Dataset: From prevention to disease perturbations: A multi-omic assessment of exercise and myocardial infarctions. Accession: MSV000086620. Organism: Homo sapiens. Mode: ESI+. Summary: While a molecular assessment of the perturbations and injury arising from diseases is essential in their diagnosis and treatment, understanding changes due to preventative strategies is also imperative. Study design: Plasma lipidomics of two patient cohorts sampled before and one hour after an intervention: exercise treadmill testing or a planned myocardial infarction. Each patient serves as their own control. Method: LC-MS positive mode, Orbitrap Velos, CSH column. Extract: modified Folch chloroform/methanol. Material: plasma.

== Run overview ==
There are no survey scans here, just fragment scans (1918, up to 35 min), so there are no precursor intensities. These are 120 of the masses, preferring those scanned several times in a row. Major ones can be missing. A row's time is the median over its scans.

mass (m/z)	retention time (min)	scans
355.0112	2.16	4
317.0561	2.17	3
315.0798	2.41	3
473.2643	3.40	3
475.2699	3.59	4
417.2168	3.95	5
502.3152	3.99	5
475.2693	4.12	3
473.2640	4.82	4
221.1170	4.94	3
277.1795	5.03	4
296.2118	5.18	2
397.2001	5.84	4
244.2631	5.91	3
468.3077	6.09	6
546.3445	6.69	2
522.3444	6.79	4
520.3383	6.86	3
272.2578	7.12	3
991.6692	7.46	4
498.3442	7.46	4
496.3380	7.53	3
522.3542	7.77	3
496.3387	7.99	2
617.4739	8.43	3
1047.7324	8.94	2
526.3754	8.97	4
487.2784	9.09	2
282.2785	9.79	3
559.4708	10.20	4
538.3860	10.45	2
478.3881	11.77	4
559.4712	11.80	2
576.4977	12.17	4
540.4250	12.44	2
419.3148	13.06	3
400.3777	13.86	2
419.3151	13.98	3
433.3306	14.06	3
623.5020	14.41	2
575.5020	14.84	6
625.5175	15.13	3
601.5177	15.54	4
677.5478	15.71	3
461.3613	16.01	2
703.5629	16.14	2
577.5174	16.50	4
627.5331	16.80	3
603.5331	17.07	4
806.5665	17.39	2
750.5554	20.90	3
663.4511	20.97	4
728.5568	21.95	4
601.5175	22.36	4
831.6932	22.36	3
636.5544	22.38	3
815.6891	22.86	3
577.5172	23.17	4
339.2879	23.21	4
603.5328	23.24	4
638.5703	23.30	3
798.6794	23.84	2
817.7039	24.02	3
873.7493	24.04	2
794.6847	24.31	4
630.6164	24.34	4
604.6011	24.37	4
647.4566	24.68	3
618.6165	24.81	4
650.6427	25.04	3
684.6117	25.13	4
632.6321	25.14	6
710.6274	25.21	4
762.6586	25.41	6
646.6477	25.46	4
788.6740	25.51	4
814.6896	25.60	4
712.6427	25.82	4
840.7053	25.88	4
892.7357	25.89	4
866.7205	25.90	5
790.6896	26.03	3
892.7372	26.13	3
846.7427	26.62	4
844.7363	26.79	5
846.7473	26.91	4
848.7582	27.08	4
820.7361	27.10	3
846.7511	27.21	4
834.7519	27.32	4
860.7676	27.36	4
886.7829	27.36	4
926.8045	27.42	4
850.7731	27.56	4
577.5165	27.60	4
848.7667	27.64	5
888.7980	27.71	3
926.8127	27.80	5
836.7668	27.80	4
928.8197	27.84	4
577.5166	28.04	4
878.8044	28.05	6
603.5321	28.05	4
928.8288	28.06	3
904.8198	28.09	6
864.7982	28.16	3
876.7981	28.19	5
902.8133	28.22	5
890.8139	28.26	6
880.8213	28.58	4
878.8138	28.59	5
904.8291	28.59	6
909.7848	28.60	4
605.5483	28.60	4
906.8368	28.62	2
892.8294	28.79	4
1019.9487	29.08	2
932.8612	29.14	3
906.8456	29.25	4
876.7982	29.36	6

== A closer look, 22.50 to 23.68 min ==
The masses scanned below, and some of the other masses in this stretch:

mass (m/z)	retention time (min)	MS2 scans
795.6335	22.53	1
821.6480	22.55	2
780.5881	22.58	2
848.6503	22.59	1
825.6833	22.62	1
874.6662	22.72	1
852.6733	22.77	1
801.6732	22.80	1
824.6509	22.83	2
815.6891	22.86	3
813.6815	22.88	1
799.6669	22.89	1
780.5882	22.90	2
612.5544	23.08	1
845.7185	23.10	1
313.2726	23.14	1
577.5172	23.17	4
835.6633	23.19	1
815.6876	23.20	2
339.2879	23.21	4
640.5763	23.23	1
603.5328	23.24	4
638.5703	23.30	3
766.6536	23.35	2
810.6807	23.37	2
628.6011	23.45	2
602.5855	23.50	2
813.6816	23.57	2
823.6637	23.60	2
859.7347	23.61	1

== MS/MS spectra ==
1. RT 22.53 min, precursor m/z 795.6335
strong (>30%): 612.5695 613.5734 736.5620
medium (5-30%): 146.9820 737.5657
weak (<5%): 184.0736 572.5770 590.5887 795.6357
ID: Ion C44H89N2NaO6P+, likely [M+Na]+ of C44H89N2O6P; structure open. Likely class: Sphingolipids.
Fragment ions:
- 146.9820 C2H5NaO4P+
- 736.5620 C41H80NNaO6P+
- 795.6357 C44H89N2NaO6P+ precursor

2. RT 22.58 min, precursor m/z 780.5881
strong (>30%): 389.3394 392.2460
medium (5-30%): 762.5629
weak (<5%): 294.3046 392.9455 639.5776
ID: Tentatively the lipid PE 40:3 (C45H84NO8P, [M+H-H2O]+).
Fragment ions:
- 392.2460 C23H37O3P+•

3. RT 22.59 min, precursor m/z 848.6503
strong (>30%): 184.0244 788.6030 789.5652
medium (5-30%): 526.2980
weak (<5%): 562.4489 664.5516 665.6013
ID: Tentative composition C50H91NO7P+. A better scan would help confirm this.

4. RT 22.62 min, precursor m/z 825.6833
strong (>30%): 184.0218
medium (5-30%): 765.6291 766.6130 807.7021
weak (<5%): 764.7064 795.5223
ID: Ion formula C48H94N2O6P+; adduct and structure open. A better scan would help confirm this. Some main peaks are unassigned, so the spectrum may be mixed.

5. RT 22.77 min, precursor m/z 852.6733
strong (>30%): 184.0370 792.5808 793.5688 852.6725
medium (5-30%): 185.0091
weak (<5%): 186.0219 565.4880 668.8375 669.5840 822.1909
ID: Tentative composition C50H93NO7P+. What was isolated is the M+2 isotope of that ion.

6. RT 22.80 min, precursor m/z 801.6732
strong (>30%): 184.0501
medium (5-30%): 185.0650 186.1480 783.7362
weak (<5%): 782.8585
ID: Tentatively the lipid SM 41:2;O2 (C46H91N2O6P, [M+H]+). What was isolated is the M+2 isotope of that ion.

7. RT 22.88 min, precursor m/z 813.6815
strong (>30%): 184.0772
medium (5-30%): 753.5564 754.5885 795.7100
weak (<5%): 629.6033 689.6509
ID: Ion formula C47H94N2O6P+; adduct and structure open.

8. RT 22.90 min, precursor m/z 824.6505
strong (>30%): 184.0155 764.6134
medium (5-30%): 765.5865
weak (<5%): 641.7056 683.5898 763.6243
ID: Ion C48H91NO7P+, likely [M+H]+ of C48H90NO7P; structure open. A better scan would help confirm this.
Fragment ions:
- 184.0155 C7H7NO3P+

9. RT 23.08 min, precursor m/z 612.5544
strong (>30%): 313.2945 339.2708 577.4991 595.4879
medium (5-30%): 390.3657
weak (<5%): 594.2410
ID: Tentative composition C37H74NO5+.

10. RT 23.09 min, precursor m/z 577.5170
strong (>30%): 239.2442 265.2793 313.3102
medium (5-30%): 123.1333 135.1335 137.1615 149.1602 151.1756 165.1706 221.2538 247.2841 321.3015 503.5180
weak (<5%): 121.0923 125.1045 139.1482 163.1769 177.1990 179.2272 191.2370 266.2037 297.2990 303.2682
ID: Ion formula C37H69O4+; adduct and structure open. A better scan would help confirm this. Some main peaks are unassigned, so the spectrum may be mixed.

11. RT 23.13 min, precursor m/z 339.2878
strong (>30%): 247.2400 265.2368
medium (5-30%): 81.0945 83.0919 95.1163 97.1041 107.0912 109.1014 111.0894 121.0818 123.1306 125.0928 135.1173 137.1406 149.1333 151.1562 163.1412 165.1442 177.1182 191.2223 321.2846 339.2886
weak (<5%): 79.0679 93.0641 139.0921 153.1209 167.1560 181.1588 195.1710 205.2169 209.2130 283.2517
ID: Ion formula C21H39O3+; adduct and structure open. A better scan would help confirm this. Some main peaks are unassigned, so the spectrum may be mixed.

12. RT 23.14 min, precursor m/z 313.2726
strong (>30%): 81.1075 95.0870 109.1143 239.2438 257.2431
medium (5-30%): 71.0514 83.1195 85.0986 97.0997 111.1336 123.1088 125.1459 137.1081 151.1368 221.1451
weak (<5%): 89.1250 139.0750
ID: Tentative composition C19H37O3+. A better scan would help confirm this. Some main peaks are unassigned, so the spectrum may be mixed.

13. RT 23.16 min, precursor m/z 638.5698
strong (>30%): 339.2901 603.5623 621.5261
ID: Ion C39H76NO5+, likely [M+NH4]+ of C39H72O5; structure open.

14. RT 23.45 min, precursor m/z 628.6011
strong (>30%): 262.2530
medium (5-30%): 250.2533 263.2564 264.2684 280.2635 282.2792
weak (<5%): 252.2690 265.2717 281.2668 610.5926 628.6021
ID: Ion formula C42H78NO2+; adduct and structure open.
Fragment ions:
- 250.2533 C17H32N+
- 262.2530 C18H32N+
- 264.2684 C18H34N+
- 280.2635 C18H34NO+
- 282.2792 C18H36NO+
- 628.6021 C42H78NO2+ precursor

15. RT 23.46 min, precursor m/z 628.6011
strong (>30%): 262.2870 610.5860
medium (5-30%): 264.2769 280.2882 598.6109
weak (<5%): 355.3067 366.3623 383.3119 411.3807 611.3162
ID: Ion formula C42H78NO2+; adduct and structure open. A better scan would help confirm this.

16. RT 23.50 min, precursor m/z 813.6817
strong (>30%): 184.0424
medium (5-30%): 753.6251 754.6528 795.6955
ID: Tentative composition C47H94N2O6P+.

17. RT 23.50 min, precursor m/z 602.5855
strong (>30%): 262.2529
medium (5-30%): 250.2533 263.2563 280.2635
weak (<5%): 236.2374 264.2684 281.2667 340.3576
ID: Tentatively the lipid Cer 40:2;O2 (C40H77NO3, [M+H-H2O]+).
Fragment ions:
- 250.2533 C17H32N+
- 262.2529 C18H32N+
- 264.2684 C18H34N+
- 280.2635 C18H34NO+

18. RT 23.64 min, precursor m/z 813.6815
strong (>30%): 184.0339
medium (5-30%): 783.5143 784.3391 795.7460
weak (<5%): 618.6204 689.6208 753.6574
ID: Tentative composition C47H94N2O6P+. A better scan would help confirm this. Some main peaks are unassigned, so the spectrum may be mixed.

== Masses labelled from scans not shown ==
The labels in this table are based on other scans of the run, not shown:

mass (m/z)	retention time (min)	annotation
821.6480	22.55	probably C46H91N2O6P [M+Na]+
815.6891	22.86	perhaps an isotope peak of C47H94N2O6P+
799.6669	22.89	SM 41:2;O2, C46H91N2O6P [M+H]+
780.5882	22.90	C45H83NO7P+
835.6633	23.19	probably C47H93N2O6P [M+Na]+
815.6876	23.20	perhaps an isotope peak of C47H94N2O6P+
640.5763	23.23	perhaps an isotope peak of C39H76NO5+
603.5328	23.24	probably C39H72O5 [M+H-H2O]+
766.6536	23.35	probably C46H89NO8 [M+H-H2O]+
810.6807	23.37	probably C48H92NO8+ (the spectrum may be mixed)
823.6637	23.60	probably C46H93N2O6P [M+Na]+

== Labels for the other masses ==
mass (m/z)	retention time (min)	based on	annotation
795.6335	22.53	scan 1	probably C44H89N2O6P [M+Na]+
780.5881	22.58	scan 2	tentatively PE 40:3, C45H84NO8P [M+H-H2O]+
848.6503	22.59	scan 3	tentatively C50H91NO7P+
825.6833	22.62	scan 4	probably C48H94N2O6P+ (the spectrum may be mixed)
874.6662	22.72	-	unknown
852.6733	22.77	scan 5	perhaps an isotope peak of C50H93NO7P+
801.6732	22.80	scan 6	perhaps an isotope peak of C46H92N2O6P+
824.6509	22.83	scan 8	probably C48H90NO7P [M+H]+
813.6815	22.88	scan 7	probably C47H94N2O6P+
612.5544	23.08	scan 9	tentatively C37H74NO5+
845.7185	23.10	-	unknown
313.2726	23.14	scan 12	tentatively C19H37O3+ (the spectrum may be mixed)
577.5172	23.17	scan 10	probably C37H69O4+ (the spectrum may be mixed)
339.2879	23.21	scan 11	probably C21H39O3+ (the spectrum may be mixed)
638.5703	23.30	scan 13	probably C39H72O5 [M+NH4]+
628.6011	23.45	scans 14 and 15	C42H78NO2+
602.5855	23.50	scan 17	tentatively Cer 40:2;O2, C40H77NO3 [M+H-H2O]+
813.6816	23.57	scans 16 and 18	tentatively C47H94N2O6P+
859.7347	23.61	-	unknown